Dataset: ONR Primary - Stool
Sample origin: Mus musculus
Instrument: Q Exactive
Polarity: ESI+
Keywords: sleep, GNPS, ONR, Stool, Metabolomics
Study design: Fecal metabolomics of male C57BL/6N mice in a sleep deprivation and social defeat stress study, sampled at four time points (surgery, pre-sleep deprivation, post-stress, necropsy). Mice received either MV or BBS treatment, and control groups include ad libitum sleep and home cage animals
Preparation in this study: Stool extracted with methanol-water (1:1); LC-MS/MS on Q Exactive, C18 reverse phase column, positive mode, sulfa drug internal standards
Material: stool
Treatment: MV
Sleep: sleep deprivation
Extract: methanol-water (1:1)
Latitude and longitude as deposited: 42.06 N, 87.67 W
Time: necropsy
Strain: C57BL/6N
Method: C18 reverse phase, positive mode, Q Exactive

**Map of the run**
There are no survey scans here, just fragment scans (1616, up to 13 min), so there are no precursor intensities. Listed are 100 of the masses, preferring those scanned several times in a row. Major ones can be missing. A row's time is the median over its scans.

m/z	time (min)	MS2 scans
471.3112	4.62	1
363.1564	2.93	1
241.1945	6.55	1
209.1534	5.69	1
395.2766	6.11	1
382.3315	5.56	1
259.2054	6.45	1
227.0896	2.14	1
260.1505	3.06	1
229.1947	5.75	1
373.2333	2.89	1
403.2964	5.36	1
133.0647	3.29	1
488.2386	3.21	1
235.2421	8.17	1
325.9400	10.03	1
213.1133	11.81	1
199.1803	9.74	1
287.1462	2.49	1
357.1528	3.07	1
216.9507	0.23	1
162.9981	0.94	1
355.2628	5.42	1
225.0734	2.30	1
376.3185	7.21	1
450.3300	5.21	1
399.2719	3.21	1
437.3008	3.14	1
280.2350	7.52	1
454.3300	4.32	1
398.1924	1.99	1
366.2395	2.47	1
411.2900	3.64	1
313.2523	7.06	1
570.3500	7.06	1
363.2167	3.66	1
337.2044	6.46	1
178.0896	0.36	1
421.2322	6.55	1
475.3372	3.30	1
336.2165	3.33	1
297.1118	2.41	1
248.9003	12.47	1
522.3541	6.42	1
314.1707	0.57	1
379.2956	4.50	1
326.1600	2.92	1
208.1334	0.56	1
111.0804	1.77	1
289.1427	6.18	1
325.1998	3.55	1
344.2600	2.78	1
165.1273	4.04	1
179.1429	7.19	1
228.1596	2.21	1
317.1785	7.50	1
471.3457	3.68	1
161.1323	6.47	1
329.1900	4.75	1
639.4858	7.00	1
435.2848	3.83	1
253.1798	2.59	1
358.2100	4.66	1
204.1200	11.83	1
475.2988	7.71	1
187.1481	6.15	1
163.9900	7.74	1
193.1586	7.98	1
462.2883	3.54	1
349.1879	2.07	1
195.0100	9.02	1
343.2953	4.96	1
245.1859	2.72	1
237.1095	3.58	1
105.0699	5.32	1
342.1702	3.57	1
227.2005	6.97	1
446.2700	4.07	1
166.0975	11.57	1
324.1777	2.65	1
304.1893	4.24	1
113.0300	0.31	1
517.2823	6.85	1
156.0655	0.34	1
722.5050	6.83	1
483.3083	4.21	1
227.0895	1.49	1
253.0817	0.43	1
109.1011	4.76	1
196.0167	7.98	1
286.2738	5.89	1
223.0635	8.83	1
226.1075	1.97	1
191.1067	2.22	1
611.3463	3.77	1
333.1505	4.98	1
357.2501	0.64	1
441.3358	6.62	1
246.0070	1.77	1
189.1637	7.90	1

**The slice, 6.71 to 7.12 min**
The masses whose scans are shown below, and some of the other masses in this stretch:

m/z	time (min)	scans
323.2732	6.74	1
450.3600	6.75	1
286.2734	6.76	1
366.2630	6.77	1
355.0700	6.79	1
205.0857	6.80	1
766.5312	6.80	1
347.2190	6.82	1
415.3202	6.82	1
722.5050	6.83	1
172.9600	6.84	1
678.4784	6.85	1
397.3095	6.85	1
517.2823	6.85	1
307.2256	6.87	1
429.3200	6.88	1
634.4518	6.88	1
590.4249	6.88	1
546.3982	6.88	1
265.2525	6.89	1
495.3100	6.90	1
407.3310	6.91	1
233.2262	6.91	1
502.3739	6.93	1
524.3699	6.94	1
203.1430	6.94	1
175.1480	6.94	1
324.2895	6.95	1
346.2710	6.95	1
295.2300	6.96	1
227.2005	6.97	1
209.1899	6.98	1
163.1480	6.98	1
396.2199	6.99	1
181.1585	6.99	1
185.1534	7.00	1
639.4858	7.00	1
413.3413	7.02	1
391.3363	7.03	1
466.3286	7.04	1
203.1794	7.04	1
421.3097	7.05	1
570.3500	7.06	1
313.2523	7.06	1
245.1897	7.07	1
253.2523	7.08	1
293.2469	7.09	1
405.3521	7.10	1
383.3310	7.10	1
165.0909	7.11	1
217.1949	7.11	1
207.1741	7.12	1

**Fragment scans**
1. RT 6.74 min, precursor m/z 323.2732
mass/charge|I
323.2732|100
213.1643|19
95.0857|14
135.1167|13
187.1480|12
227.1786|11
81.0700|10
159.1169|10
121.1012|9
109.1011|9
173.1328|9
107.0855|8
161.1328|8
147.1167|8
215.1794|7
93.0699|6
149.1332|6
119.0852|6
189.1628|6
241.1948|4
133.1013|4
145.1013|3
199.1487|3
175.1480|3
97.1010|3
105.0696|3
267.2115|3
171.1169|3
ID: Ion formula C24H35+; adduct and structure open.
Fragment ions: 323.2732: C24H35+ (precursor) | 267.2115: C20H27+ | 241.1948: C18H25+ | 227.1786: C17H23+ | 215.1794: C16H23+ | 213.1643: C16H21+ | 199.1487: C15H19+ | 189.1628: C14H21+ | 187.1480: C14H19+ | 175.1480: C13H19+ | 173.1328: C13H17+ | 171.1169: C13H15+ | 161.1328: C12H17+ | 159.1169: C12H15+ | 149.1332: C11H17+ | 147.1167: C11H15+ | 145.1013: C11H13+ | 135.1167: C10H15+ | 133.1013: C10H13+ | 121.1012: C9H13+ | 119.0852: C9H11+ | 109.1011: C8H13+ | 107.0855: C8H11+ | 105.0696: C8H9+ | 97.1010: C7H13+ | 95.0857: C7H11+ | 93.0699: C7H9+ | 81.0700: C6H9+

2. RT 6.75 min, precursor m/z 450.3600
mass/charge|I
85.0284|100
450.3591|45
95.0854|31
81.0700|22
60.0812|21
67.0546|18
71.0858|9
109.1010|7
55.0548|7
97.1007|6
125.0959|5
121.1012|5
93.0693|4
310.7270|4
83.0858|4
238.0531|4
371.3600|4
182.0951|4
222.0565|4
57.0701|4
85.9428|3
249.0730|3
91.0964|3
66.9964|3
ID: Ion formula C27H48NO4+; adduct and structure open. Likely class: Fatty Acyls.
Fragment ions: 450.3591: C27H48NO4+ (precursor) | 125.0959: C8H13O+ | 121.1012: C9H13+ | 109.1010: C8H13+ | 97.1007: C7H13+ | 95.0854: C7H11+ | 93.0693: C7H9+ | 85.0284: C4H5O2+ | 81.0700: C6H9+ | 71.0858: C5H11+ | 67.0546: C5H7+ | 60.0812: C3H10N+ | 55.0548: C4H7+

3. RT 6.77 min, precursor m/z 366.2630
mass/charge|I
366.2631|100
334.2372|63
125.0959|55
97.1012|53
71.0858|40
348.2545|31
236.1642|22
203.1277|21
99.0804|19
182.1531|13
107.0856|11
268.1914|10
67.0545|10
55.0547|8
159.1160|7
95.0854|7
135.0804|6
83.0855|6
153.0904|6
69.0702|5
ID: Ion formula C21H36NO4+; adduct and structure open.
Fragment ions: 366.2631: C21H36NO4+ (precursor) | 348.2545: C21H34NO3+ | 334.2372: C20H32NO3+ | 268.1914: C15H26NO3+ | 236.1642: C14H22NO2+ | 203.1277: C10H19O4+ | 182.1531: C11H20NO+ | 159.1160: C12H15+ | 153.0904: C9H13O2+ | 135.0804: C9H11O+ | 125.0959: C8H13O+ | 107.0856: C8H11+ | 99.0804: C6H11O+ | 97.1012: C7H13+ | 95.0854: C7H11+ | 83.0855: C6H11+ | 71.0858: C5H11+ | 69.0702: C5H9+ | 67.0545: C5H7+ | 55.0547: C4H7+

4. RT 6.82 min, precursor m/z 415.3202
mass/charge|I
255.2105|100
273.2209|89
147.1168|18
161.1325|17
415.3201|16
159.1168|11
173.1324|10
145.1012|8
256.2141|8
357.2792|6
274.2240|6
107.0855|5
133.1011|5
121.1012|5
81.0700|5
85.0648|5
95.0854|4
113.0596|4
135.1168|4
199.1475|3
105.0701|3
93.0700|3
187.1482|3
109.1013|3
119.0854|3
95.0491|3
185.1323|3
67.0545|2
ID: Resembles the [M+H]+ spectrum of Tigogenin (CC1CCC2(OC1)OC1CC3C4CCC5CC(O)CCC5(C)C4CCC3(C)C1C2C, m/z 417.3363); the precursor differs by -H2. Formula C27H42O3, [M+H]+. Suggests two fewer hydrogens (one more ring or double bond). Treat the relationship as a lead only.
Fragment ions: 415.3201: C27H43O3+ (precursor) | 273.2209: C19H29O+ | 255.2105: C19H27+ | 199.1475: C15H19+ | 187.1482: C14H19+ | 185.1323: C14H17+ | 173.1324: C13H17+ | 161.1325: C12H17+ | 159.1168: C12H15+ | 147.1168: C11H15+ | 145.1012: C11H13+ | 135.1168: C10H15+ | 133.1011: C10H13+ | 121.1012: C9H13+ | 119.0854: C9H11+ | 109.1013: C8H13+ | 107.0855: C8H11+ | 105.0701: C8H9+ | 95.0854: C7H11+ | 93.0700: C7H9+ | 81.0700: C6H9+ | 67.0545: C5H7+

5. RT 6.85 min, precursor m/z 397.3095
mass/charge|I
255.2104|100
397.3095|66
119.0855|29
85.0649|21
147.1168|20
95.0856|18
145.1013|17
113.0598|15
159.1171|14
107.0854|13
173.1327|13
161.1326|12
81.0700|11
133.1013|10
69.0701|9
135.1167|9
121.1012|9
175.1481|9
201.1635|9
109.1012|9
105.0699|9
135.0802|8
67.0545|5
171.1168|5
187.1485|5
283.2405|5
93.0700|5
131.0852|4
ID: Appears at about the same time as scan 4, and together they fit one molecule, C27H42O3, as [M+H]+ there and [M+H-H2O]+ here. That would make the ion C27H41O2+.
Fragment ions: 397.3095: C27H41O2+ (precursor) | 255.2104: C19H27+ | 201.1635: C15H21+ | 187.1485: C14H19+ | 175.1481: C13H19+ | 173.1327: C13H17+ | 171.1168: C13H15+ | 161.1326: C12H17+ | 159.1171: C12H15+ | 147.1168: C11H15+ | 145.1013: C11H13+ | 135.1167: C10H15+ | 135.0802: C9H11O+ | 133.1013: C10H13+ | 131.0852: C10H11+ | 121.1012: C9H13+ | 119.0855: C9H11+ | 113.0598: C6H9O2+ | 109.1012: C8H13+ | 107.0854: C8H11+ | 105.0699: C8H9+ | 95.0856: C7H11+ | 93.0700: C7H9+ | 85.0649: C5H9O+ | 81.0700: C6H9+ | 69.0701: C5H9+ | 67.0545: C5H7+

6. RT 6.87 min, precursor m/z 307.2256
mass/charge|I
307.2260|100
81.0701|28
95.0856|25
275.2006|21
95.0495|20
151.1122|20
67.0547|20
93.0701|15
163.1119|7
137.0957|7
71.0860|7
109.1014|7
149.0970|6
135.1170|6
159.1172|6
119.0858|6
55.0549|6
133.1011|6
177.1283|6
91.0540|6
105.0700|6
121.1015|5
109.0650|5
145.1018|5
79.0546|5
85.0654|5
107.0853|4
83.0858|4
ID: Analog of FA 18:3 methyl ester; mass difference +13.9793, +O -H2. Ion C19H31O3+, neutral C19H30O3. The link is tentative.
Fragment ions: 307.2260: C19H31O3+ (precursor) | 275.2006: C18H27O2+ | 177.1283: C12H17O+ | 163.1119: C11H15O+ | 159.1172: C12H15+ | 151.1122: C10H15O+ | 149.0970: C10H13O+ | 145.1018: C11H13+ | 137.0957: C9H13O+ | 135.1170: C10H15+ | 133.1011: C10H13+ | 121.1015: C9H13+ | 119.0858: C9H11+ | 109.1014: C8H13+ | 109.0650: C7H9O+ | 107.0853: C8H11+ | 105.0700: C8H9+ | 95.0856: C7H11+ | 95.0495: C6H7O+ | 93.0701: C7H9+ | 91.0540: C7H7+ | 85.0654: C5H9O+ | 83.0858: C6H11+ | 81.0701: C6H9+ | 79.0546: C6H7+ | 71.0860: C5H11+ | 67.0547: C5H7+ | 55.0549: C4H7+

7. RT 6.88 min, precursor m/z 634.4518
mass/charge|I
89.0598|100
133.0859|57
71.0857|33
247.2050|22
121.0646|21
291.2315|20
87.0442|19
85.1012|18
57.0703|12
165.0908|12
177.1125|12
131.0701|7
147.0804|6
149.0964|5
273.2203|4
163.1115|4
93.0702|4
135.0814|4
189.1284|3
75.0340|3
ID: [M+NH4]+, C33H60O10, O(CCO)CCOCCOCCOCCOCCOCCOCCOCCOc1ccc(CCCCCCCCC)cc1, Nonoxynol-9 [level 2]. Class: Benzenoids / Phenol ethers.
Fragment ions: 291.2315: C19H31O2+ | 273.2203: C19H29O+ | 247.2050: C17H27O+ | 177.1125: C8H17O4+ | 165.0908: C10H13O2+ | 163.1115: C11H15O+ | 149.0964: C10H13O+ | 147.0804: C10H11O+ | 135.0814: C9H11O+ | 133.0859: C6H13O3+ | 131.0701: C6H11O3+ | 121.0646: C8H9O+ | 93.0702: C7H9+ | 89.0598: C4H9O2+ | 87.0442: C4H7O2+ | 85.1012: C6H13+ | 71.0857: C5H11+ | 57.0703: C4H9+

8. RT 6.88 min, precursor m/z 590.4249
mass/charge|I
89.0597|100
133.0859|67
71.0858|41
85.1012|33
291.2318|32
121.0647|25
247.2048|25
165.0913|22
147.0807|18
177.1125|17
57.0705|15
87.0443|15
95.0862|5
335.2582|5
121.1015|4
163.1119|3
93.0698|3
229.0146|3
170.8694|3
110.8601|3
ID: Likely formula C31H56O9 ([M+NH4]+, ion C31H60NO9+). Likely class: Phenol ethers.
Fragment ions: 291.2318: C19H31O2+ | 247.2048: C17H27O+ | 165.0913: C10H13O2+ | 147.0807: C10H11O+ | 121.0647: C8H9O+ | 95.0862: C7H11+ | 87.0443: C4H7O2+ | 85.1012: C6H13+ | 71.0858: C5H11+ | 57.0705: C4H9+
Ranked candidates for C31H56O9 [M+NH4]+: 0.42 CCCCCCCCCc1ccc(OCCOCCOCCOCCOCCOCCOCCOCCO)cc1 | 0.07 CCCCCCC(C)(C)c1ccc(OCCOCCOCCOCCOCCOCCOCCOCCO)cc1 | 0.03 CCC(C)CCC(CC)c1ccc(OCCOCCOCCOCCOCCOCCOCCOCCO)cc1 | 0.48 none of these

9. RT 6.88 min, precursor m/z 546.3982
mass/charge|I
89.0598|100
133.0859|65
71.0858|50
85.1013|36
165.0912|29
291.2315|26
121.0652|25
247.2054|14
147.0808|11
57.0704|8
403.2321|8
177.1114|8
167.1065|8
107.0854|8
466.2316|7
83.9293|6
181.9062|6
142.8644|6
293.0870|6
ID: Likely formula C29H52O8 ([M+NH4]+, ion C29H56NO8+). Likely class: Phenol ethers.
Fragment ions: 403.2321: C20H35O8+ | 291.2315: C19H31O2+ | 247.2054: C17H27O+ | 167.1065: C10H15O2+ | 165.0912: C10H13O2+ | 147.0808: C10H11O+ | 121.0652: C8H9O+ | 107.0854: C8H11+ | 85.1013: C6H13+ | 71.0858: C5H11+ | 57.0704: C4H9+
Ranked candidates for C29H52O8 [M+NH4]+: 0.49 CCCCCCCCCc1ccc(OCCOCCOCCOCCOCCOCCOCCO)cc1 | 0.06 CCCCCCC(C)(C)c1ccc(OCCOCCOCCOCCOCCOCCOCCO)cc1 | 0.05 CCC(C)CCC(CC)c1ccc(OCCOCCOCCOCCOCCOCCOCCO)cc1 | 0.03 CC(C)CCCCCCc1ccc(OCCOCCOCCOCCOCCOCCOCCO)cc1 | 0.37 none of these

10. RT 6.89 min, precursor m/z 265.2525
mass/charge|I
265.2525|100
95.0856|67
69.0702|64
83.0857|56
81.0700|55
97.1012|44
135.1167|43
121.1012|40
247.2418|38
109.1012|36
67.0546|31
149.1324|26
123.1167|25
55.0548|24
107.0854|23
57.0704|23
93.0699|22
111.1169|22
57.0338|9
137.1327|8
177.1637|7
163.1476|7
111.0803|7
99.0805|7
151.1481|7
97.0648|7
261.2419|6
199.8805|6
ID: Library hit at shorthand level: FA 18:1 | C18H34O2 | [M+H-H2O]+. Belongs to fatty acid.
Fragment ions: 265.2525: C18H33O+ (precursor) | 247.2418: C18H31+ | 177.1637: C13H21+ | 163.1476: C12H19+ | 151.1481: C11H19+ | 149.1324: C11H17+ | 137.1327: C10H17+ | 135.1167: C10H15+ | 123.1167: C9H15+ | 121.1012: C9H13+ | 111.1169: C8H15+ | 111.0803: C7H11O+ | 109.1012: C8H13+ | 107.0854: C8H11+ | 99.0805: C6H11O+ | 97.1012: C7H13+ | 97.0648: C6H9O+ | 95.0856: C7H11+ | 93.0699: C7H9+ | 83.0857: C6H11+ | 81.0700: C6H9+ | 69.0702: C5H9+ | 67.0546: C5H7+ | 57.0704: C4H9+ | 57.0338: C3H5O+ | 55.0548: C4H7+

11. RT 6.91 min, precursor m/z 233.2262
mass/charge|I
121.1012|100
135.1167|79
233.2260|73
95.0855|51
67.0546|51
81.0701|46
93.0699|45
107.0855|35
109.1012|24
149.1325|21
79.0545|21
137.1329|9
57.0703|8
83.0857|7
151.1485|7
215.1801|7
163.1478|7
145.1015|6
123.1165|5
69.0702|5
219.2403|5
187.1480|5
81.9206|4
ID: Ion formula C17H29+; adduct and structure open.
Fragment ions: 233.2260: C17H29+ (precursor) | 163.1478: C12H19+ | 151.1485: C11H19+ | 149.1325: C11H17+ | 137.1329: C10H17+ | 135.1167: C10H15+ | 123.1165: C9H15+ | 121.1012: C9H13+ | 109.1012: C8H13+ | 107.0855: C8H11+ | 95.0855: C7H11+ | 93.0699: C7H9+ | 83.0857: C6H11+ | 81.0701: C6H9+ | 79.0545: C6H7+ | 69.0702: C5H9+ | 67.0546: C5H7+ | 57.0703: C4H9+

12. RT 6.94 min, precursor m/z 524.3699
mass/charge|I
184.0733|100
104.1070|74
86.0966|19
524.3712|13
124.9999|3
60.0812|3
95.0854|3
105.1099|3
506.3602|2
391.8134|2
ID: [M+H]+ of LPC 18:0, C26H54NO7P (rule-based lipid annotation).
Fragment ions: 524.3712: C26H55NO7P+ (precursor) | 184.0733: C5H15NO4P+ | 104.1070: C5H14NO+ | 86.0966: C5H12N+

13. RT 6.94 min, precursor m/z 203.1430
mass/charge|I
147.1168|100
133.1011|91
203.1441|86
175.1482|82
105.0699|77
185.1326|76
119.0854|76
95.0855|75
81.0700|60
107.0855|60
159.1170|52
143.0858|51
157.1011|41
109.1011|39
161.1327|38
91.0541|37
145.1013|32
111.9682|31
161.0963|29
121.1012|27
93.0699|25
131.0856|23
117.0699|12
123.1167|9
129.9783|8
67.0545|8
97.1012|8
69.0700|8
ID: Ion formula C14H19O+; adduct and structure open.
Fragment ions: 203.1441: C14H19O+ (precursor) | 185.1326: C14H17+ | 175.1482: C13H19+ | 161.1327: C12H17+ | 161.0963: C11H13O+ | 159.1170: C12H15+ | 157.1011: C12H13+ | 147.1168: C11H15+ | 145.1013: C11H13+ | 143.0858: C11H11+ | 133.1011: C10H13+ | 131.0856: C10H11+ | 123.1167: C9H15+ | 121.1012: C9H13+ | 119.0854: C9H11+ | 117.0699: C9H9+ | 109.1011: C8H13+ | 107.0855: C8H11+ | 105.0699: C8H9+ | 97.1012: C7H13+ | 95.0855: C7H11+ | 93.0699: C7H9+ | 91.0541: C7H7+ | 81.0700: C6H9+ | 69.0700: C5H9+ | 67.0545: C5H7+

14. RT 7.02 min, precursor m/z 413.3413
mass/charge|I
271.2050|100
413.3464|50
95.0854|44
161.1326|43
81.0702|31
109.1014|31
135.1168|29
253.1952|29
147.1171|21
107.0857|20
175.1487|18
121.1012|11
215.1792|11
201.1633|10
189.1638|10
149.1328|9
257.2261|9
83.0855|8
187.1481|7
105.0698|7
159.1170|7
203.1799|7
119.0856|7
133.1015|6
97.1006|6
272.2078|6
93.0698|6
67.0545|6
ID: Ion formula C28H45O2+; adduct and structure open. Likely class: Steroids and steroid derivatives.
Fragment ions: 271.2050: C19H27O+ | 257.2261: C19H29+ | 253.1952: C19H25+ | 215.1792: C16H23+ | 203.1799: C15H23+ | 201.1633: C15H21+ | 189.1638: C14H21+ | 187.1481: C14H19+ | 175.1487: C13H19+ | 161.1326: C12H17+ | 159.1170: C12H15+ | 149.1328: C11H17+ | 147.1171: C11H15+ | 135.1168: C10H15+ | 133.1015: C10H13+ | 121.1012: C9H13+ | 119.0856: C9H11+ | 109.1014: C8H13+ | 107.0857: C8H11+ | 105.0698: C8H9+ | 97.1006: C7H13+ | 95.0854: C7H11+ | 93.0698: C7H9+ | 83.0855: C6H11+ | 81.0702: C6H9+ | 67.0545: C5H7+

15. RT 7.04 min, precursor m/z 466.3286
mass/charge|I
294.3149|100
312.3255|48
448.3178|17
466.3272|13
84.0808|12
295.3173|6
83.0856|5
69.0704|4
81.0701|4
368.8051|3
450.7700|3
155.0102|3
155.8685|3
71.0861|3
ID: Likely formula C23H48NO6P ([M+H]+, ion C23H49NO6P+). Likely class: Glycerophospholipids.
Fragment ions: 466.3272: C23H49NO6P+ (precursor) | 448.3178: C23H47NO5P+ | 312.3255: C20H42NO+ | 294.3149: C20H40N+ | 84.0808: C5H10N+ | 83.0856: C6H11+ | 81.0701: C6H9+ | 69.0704: C5H9+
Ranked candidates for C23H48NO6P [M+H]+: 0.09 CCCCCCCCC=CCCCCCCCCNCCOP(=O)(O)OCC(O)CO (in silico) | 0.91 none of these

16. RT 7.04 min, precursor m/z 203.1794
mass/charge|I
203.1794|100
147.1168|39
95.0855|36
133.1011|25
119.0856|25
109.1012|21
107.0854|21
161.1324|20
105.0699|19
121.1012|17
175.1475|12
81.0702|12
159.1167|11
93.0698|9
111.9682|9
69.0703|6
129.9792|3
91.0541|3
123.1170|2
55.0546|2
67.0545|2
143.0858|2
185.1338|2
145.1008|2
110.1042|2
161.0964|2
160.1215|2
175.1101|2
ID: Ion formula C15H23+; adduct and structure open.
Fragment ions: 203.1794: C15H23+ (precursor) | 175.1475: C13H19+ | 161.1324: C12H17+ | 159.1167: C12H15+ | 147.1168: C11H15+ | 145.1008: C11H13+ | 133.1011: C10H13+ | 123.1170: C9H15+ | 121.1012: C9H13+ | 119.0856: C9H11+ | 109.1012: C8H13+ | 107.0854: C8H11+ | 105.0699: C8H9+ | 95.0855: C7H11+ | 93.0698: C7H9+ | 91.0541: C7H7+ | 81.0702: C6H9+ | 69.0703: C5H9+ | 67.0545: C5H7+ | 55.0546: C4H7+

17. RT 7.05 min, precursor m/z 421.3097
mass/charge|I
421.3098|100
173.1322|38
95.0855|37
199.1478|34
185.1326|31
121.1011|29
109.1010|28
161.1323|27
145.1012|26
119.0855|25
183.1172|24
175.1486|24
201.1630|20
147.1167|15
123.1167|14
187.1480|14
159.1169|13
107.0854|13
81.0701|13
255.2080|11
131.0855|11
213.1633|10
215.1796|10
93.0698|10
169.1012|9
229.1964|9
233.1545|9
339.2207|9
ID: Ion formula C29H41O2+; adduct and structure open.
Fragment ions: 421.3098: C29H41O2+ (precursor) | 233.1545: C15H21O2+ | 215.1796: C16H23+ | 213.1633: C16H21+ | 201.1630: C15H21+ | 199.1478: C15H19+ | 187.1480: C14H19+ | 185.1326: C14H17+ | 183.1172: C14H15+ | 175.1486: C13H19+ | 173.1322: C13H17+ | 169.1012: C13H13+ | 161.1323: C12H17+ | 159.1169: C12H15+ | 147.1167: C11H15+ | 145.1012: C11H13+ | 131.0855: C10H11+ | 123.1167: C9H15+ | 121.1011: C9H13+ | 119.0855: C9H11+ | 109.1010: C8H13+ | 107.0854: C8H11+ | 95.0855: C7H11+ | 93.0698: C7H9+ | 81.0701: C6H9+

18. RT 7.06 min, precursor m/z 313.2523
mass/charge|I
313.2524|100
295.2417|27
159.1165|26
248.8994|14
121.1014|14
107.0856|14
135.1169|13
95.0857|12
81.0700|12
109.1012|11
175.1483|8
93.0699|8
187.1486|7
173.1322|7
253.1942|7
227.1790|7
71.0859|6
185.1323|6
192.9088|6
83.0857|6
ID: Ion formula C22H33O+; adduct and structure open.
Fragment ions: 313.2524: C22H33O+ (precursor) | 295.2417: C22H31+ | 253.1942: C19H25+ | 227.1790: C17H23+ | 187.1486: C14H19+ | 185.1323: C14H17+ | 175.1483: C13H19+ | 173.1322: C13H17+ | 159.1165: C12H15+ | 135.1169: C10H15+ | 121.1014: C9H13+ | 109.1012: C8H13+ | 107.0856: C8H11+ | 95.0857: C7H11+ | 93.0699: C7H9+ | 83.0857: C6H11+ | 81.0700: C6H9+ | 71.0859: C5H11+

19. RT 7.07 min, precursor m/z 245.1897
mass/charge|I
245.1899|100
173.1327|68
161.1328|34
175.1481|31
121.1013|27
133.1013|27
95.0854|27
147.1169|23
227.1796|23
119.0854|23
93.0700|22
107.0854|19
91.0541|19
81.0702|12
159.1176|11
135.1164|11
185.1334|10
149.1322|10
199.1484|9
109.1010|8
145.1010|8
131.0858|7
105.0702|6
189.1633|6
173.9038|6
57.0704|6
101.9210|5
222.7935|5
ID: Ion formula C17H25O+; adduct and structure open.
Fragment ions: 245.1899: C17H25O+ (precursor) | 227.1796: C17H23+ | 199.1484: C15H19+ | 189.1633: C14H21+ | 185.1334: C14H17+ | 175.1481: C13H19+ | 173.1327: C13H17+ | 161.1328: C12H17+ | 159.1176: C12H15+ | 149.1322: C11H17+ | 147.1169: C11H15+ | 145.1010: C11H13+ | 135.1164: C10H15+ | 133.1013: C10H13+ | 131.0858: C10H11+ | 121.1013: C9H13+ | 119.0854: C9H11+ | 109.1010: C8H13+ | 107.0854: C8H11+ | 105.0702: C8H9+ | 95.0854: C7H11+ | 93.0700: C7H9+ | 91.0541: C7H7+ | 81.0702: C6H9+ | 57.0704: C4H9+

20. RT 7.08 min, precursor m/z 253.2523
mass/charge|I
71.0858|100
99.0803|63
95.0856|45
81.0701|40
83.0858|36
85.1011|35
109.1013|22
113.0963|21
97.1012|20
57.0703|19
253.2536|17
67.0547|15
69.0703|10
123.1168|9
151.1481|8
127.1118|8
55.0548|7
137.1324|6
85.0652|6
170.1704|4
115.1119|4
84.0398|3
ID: Ion formula C17H33O+; adduct and structure open.
Fragment ions: 253.2536: C17H33O+ (precursor) | 151.1481: C11H19+ | 137.1324: C10H17+ | 127.1118: C8H15O+ | 123.1168: C9H15+ | 113.0963: C7H13O+ | 109.1013: C8H13+ | 99.0803: C6H11O+ | 97.1012: C7H13+ | 95.0856: C7H11+ | 85.1011: C6H13+ | 85.0652: C5H9O+ | 83.0858: C6H11+ | 81.0701: C6H9+ | 71.0858: C5H11+ | 69.0703: C5H9+ | 67.0547: C5H7+ | 57.0703: C4H9+ | 55.0548: C4H7+

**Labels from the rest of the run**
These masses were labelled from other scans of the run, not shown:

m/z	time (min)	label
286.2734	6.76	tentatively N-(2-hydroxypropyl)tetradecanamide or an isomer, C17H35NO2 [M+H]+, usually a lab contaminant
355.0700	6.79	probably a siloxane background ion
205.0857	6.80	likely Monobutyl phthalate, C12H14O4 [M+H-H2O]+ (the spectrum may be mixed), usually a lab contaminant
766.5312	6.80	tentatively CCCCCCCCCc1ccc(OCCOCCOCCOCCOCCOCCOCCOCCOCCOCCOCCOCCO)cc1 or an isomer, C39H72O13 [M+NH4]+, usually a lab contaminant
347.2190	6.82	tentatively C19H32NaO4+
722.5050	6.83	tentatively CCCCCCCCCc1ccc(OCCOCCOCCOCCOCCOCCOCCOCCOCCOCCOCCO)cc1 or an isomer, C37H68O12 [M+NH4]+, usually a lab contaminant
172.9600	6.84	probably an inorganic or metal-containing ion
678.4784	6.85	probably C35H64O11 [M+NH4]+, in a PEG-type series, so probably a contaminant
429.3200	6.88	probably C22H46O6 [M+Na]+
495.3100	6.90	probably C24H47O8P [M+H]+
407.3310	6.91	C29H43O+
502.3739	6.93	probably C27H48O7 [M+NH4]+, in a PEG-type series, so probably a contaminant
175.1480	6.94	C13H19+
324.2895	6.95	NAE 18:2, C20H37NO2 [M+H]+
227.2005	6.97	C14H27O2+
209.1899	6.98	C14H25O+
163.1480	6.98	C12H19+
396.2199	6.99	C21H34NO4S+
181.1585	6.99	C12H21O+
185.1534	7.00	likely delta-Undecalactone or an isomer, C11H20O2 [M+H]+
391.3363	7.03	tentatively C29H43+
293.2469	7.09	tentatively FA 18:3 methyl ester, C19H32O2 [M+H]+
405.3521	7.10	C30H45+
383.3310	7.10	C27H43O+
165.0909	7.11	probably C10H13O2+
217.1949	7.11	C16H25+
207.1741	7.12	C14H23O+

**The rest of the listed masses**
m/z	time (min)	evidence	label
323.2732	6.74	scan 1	C24H35+
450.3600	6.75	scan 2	C27H48NO4+
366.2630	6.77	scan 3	C21H36NO4+
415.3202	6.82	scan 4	probably C27H42O3 [M+H]+
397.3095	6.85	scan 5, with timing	probably [M+H-H2O]+ of the molecule that gives 415.3202 (C27H42O3)
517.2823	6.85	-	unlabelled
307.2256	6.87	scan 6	C19H31O3+
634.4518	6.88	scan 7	putatively Nonoxynol-9, C33H60O10 [M+NH4]+, usually a lab contaminant
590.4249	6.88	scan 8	probably C31H56O9 [M+NH4]+, in a PEG-type series, so probably a contaminant
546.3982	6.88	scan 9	probably C29H52O8 [M+NH4]+, in a PEG-type series, so probably a contaminant
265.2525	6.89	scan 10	putatively FA 18:1, C18H34O2 [M+H-H2O]+
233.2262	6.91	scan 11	C17H29+
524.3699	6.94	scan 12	LPC 18:0, C26H54NO7P [M+H]+
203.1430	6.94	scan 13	C14H19O+
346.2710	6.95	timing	probably [M+Na]+ of the molecule that gives 324.2895 (NAE 18:2)
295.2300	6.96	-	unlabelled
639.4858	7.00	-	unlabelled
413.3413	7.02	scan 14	C28H45O2+
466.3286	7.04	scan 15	probably C23H48NO6P [M+H]+
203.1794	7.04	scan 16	C15H23+
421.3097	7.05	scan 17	C29H41O2+
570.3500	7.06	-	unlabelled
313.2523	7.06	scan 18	C22H33O+
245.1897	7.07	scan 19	C17H25O+
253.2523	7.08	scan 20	C17H33O+

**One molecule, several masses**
- At 6.82 min, 2 masses probably come from one molecule, C27H42O3: 415.3202 [M+H]+ and 397.3095 [M+H-H2O]+.
- At 6.95 min, 2 masses probably come from one molecule, NAE 18:2 (C20H37NO2): 324.2895 [M+H]+ and 346.2710 [M+Na]+.